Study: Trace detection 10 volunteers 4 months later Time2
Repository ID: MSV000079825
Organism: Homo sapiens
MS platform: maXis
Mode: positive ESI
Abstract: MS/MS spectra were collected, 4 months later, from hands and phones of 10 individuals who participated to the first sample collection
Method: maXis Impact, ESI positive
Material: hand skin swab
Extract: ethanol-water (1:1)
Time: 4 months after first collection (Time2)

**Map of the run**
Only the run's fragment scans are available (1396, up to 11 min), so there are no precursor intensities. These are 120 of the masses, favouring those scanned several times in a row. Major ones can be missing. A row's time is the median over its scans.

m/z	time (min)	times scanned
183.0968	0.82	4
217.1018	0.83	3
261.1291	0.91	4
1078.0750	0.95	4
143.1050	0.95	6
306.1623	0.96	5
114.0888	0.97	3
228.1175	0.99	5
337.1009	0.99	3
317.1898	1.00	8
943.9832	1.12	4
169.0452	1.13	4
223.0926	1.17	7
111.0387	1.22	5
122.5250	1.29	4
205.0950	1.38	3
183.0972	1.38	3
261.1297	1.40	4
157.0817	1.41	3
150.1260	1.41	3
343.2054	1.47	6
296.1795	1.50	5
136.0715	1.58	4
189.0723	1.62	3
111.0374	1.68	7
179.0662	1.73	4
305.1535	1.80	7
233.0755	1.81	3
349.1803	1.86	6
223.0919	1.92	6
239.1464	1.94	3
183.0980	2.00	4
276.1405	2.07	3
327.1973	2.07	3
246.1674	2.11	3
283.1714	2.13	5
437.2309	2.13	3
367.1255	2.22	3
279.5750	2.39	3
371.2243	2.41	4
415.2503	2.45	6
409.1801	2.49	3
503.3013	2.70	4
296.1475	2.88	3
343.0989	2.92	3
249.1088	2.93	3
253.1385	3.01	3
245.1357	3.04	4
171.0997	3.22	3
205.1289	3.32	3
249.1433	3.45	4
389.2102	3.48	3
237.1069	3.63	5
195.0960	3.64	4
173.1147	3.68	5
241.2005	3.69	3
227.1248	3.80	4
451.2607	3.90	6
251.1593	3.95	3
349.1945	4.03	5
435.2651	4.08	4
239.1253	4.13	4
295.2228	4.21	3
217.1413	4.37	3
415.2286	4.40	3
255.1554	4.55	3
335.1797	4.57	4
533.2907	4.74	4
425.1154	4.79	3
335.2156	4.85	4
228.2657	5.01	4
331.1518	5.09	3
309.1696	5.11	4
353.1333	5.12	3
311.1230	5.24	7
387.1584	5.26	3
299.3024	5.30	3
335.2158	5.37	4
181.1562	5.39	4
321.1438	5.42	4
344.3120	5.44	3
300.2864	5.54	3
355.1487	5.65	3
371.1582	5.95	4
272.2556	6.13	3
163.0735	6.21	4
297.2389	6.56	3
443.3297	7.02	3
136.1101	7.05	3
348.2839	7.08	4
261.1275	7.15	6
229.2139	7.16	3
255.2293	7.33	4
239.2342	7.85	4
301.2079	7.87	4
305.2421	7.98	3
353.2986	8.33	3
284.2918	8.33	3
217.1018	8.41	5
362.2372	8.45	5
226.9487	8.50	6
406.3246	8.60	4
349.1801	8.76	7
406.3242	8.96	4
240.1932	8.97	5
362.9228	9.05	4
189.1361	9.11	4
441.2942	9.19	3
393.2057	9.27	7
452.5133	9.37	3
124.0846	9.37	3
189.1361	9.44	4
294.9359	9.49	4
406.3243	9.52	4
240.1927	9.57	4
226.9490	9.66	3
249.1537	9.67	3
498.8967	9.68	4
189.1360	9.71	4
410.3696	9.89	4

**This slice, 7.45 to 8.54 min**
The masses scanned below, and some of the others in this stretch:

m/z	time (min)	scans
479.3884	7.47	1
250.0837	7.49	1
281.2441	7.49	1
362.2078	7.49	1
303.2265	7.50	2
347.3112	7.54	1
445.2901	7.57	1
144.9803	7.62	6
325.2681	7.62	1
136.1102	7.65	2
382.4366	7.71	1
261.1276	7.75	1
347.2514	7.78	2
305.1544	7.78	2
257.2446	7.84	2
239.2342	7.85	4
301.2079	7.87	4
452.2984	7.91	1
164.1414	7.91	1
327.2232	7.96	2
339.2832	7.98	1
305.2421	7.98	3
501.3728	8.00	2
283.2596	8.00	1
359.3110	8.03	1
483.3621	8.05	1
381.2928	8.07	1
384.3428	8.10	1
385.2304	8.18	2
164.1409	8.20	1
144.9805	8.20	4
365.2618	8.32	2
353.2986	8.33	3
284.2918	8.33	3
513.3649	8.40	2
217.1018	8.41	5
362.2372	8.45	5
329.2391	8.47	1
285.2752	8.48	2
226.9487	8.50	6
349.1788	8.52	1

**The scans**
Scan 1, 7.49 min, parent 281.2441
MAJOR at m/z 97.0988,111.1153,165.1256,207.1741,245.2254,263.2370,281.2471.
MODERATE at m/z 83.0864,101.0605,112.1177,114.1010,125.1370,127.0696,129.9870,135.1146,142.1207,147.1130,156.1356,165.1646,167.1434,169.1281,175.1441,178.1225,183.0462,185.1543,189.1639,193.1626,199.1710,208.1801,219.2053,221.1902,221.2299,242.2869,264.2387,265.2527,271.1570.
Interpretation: Composition C18H33O2+; not identified further. This scan alone may not settle the call. Much of the strong signal is not assigned to this ion.

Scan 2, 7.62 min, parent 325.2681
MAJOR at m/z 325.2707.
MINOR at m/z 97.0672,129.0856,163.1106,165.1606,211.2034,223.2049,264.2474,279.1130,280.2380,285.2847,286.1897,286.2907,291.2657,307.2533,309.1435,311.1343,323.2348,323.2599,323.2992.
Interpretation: Composition C18H38NaO3+; not identified further. Another ion of the same compound would help confirm this.

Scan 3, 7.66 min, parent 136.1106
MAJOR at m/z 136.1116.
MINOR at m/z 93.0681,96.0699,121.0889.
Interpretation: Composition C9H14N+; not identified further. This scan alone may not settle the call.
Peak assignments:
  93.0681 = C7H9+
  136.1116 = C9H14N+ precursor

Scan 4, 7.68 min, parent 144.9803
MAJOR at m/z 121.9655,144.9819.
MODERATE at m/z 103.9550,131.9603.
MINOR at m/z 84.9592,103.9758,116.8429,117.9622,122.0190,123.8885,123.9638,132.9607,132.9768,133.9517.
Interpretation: Likely inorganic or metal-containing ion. This scan alone may not settle the call.

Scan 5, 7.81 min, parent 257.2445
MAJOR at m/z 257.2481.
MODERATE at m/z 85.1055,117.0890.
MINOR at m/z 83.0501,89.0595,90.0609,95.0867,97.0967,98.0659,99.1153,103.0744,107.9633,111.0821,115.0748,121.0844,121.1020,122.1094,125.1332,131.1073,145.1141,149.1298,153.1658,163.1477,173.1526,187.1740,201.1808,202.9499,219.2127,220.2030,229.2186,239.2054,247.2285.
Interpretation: Tentative composition C16H33O2+. This scan alone may not settle the call.

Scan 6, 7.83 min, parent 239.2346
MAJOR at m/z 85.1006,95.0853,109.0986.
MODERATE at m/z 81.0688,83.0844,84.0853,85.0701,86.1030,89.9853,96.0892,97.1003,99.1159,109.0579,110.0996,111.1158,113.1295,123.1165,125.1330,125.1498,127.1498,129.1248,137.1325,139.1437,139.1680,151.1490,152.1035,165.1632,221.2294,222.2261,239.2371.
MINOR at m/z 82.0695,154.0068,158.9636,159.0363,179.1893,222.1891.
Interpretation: C16H31O+; most likely C16H32O2 as [M+H-H2O]+. No structure assigned. This scan alone may not settle the call.
Peak assignments:
  81.0688 = C6H9+
  83.0844 = C6H11+
  85.1006 = C6H13+
  95.0853 = C7H11+
  97.1003 = C7H13+
  99.1159 = C7H15+
  111.1158 = C8H15+
  123.1165 = C9H15+
  125.1330 = C9H17+
  127.1498 = C9H19+
  137.1325 = C10H17+
  151.1490 = C11H19+
  165.1632 = C12H21+
  239.2371 = C16H31O+ precursor
Structure candidates for C16H32O2 [M+H-H2O]+, most likely first:
  Palmitic acid, CCCCCCCCCCCCCCCC(=O)O: 38%
  2,3-dimethyltetradecanoic acid, CCCCCCCCCCCC(C)C(C)C(=O)O: 3%
  other: 59%

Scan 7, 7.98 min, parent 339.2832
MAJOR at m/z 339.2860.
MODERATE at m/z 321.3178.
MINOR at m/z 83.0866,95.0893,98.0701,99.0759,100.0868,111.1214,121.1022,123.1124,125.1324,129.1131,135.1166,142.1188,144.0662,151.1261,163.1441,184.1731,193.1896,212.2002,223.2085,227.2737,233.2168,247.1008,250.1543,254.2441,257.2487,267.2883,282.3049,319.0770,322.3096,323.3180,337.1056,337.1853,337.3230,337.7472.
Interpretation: Tentative composition C19H40NaO3+. Another ion of the same compound would help confirm this.

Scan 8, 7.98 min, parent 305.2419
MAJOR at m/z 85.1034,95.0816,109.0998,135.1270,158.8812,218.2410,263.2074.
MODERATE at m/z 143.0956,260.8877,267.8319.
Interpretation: Composition C18H34NaO2+; not identified further. Another ion of the same compound would help confirm this.

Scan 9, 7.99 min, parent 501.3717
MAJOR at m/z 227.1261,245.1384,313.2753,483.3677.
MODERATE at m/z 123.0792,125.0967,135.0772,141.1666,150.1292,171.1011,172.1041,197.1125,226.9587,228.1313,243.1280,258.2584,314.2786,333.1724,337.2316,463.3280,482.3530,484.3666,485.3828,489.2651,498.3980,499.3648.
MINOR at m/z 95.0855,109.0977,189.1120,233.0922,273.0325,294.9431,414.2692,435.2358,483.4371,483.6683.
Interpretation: Tentative composition C28H53O7+.
Peak assignments:
  95.0855 = C7H11+
  123.0792 = C8H11O+
  125.0967 = C8H13O+
  171.1011 = C9H15O3+
  189.1120 = C9H17O4+
  227.1261 = C12H19O4+
  245.1384 = C12H21O5+
  313.2753 = C19H37O3+
  483.3677 = C28H51O6+

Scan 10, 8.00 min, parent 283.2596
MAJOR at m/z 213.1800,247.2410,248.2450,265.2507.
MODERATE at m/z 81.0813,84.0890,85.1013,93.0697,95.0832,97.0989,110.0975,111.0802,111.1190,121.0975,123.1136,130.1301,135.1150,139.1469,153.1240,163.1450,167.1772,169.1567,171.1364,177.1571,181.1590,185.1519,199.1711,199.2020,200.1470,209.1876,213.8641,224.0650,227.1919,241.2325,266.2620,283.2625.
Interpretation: Composition C18H35O2+; not identified further. This scan alone may not settle the call. Much of the strong signal is not assigned to this ion.

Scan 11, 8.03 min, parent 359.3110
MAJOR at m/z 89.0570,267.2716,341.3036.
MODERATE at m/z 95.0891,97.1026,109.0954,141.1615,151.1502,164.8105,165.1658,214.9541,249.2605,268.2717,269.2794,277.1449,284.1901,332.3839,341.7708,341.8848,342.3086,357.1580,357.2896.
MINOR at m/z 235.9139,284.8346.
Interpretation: Tentative composition C21H43O4+. Much of the strong signal is not assigned to this ion.

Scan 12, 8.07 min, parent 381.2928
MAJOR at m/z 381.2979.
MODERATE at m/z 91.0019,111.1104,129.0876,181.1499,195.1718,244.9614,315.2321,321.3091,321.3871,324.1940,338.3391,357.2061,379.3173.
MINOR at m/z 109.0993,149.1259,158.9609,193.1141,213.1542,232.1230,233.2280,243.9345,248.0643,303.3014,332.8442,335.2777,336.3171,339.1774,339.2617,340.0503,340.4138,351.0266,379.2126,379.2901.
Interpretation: Tentative composition C21H42NaO4+. Another ion of the same compound would help confirm this.

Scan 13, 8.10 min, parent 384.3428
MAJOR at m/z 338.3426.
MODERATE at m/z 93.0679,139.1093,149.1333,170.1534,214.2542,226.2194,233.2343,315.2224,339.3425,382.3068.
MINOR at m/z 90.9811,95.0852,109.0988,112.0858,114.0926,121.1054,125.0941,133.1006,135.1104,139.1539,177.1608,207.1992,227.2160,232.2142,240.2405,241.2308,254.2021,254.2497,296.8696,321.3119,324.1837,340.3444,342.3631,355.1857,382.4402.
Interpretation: Tentative composition C23H46NO3+. This scan alone may not settle the call.
Peak assignments:
  93.0679 = C7H9+
  95.0852 = C7H11+
  114.0926 = C6H12NO+
  125.0941 = C8H13O+
  133.1006 = C10H13+
  149.1333 = C11H17+
  170.1534 = C10H20NO+
  214.2542 = C14H32N+
  254.2497 = C16H32NO+
  321.3119 = C22H41O+
  338.3426 = C22H44NO+

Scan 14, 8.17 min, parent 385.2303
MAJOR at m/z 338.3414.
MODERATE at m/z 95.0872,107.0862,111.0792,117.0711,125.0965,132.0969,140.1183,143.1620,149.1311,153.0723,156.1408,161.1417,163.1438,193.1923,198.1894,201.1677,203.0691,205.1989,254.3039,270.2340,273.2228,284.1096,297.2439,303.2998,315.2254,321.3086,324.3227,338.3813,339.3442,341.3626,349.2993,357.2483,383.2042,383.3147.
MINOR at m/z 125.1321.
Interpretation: Tentative composition C22H34NaO4+. Another ion of the same compound would help confirm this.

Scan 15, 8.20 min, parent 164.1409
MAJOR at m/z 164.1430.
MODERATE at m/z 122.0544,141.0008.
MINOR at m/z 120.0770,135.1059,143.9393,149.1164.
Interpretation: Tentative composition C11H18N+. This scan alone may not settle the call.

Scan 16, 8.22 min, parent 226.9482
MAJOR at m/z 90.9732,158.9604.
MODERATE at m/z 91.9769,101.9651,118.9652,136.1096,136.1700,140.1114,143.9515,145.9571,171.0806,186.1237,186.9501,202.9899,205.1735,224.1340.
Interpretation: Likely inorganic or metal-containing ion. This scan alone may not settle the call.

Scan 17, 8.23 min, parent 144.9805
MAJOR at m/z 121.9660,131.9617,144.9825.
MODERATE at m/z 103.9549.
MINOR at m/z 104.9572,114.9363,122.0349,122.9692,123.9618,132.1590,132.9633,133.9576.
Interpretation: Likely inorganic or metal-containing ion.

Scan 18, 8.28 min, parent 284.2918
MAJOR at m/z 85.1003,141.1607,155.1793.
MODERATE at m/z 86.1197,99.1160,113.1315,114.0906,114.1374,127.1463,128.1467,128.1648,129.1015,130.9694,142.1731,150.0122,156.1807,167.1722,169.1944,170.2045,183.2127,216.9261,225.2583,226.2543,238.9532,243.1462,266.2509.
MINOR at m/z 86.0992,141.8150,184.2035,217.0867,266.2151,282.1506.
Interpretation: Tentative composition C18H38NO+. This scan alone may not settle the call.
Peak assignments:
  85.1003 = C6H13+
  99.1160 = C7H15+
  113.1315 = C8H17+
  114.0906 = C6H12NO+
  127.1463 = C9H19+
  155.1793 = C11H23+
  169.1944 = C12H25+
  225.2583 = C16H33+
  226.2543 = C15H32N+

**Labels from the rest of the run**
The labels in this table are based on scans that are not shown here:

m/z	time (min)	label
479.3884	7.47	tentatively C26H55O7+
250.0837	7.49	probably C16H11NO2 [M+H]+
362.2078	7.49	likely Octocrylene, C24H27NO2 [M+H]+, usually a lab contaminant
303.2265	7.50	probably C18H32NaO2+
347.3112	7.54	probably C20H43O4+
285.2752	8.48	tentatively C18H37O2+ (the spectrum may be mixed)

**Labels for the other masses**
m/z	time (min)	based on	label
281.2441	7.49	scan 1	probably C18H33O2+ (the spectrum may be mixed)
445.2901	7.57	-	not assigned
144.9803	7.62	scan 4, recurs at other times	probably an inorganic or metal-containing ion (perhaps background, or a peak's tail)
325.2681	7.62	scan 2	probably C18H38NaO3+
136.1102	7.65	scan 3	probably C9H14N+
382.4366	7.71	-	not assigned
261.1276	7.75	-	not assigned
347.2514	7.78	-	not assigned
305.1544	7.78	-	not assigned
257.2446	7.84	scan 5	tentatively C16H33O2+
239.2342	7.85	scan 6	probably C16H32O2 [M+H-H2O]+
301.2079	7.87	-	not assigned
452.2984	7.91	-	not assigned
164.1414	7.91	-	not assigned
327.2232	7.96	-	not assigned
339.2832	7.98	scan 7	tentatively C19H40NaO3+
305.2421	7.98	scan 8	probably C18H34NaO2+
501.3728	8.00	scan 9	tentatively C28H53O7+
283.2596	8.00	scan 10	probably C18H35O2+ (the spectrum may be mixed)
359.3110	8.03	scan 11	tentatively C21H43O4+ (the spectrum may be mixed)
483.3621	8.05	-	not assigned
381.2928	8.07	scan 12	tentatively C21H42NaO4+
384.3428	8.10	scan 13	tentatively C23H46NO3+
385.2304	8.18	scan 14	tentatively C22H34NaO4+
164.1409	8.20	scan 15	tentatively C11H18N+
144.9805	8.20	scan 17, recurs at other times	probably an inorganic or metal-containing ion (perhaps background, or a peak's tail)
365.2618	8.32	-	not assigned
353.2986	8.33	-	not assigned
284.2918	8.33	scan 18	tentatively C18H38NO+
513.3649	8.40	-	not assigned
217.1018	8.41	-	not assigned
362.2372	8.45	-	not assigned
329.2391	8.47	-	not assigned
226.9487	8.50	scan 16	probably an inorganic or metal-containing ion
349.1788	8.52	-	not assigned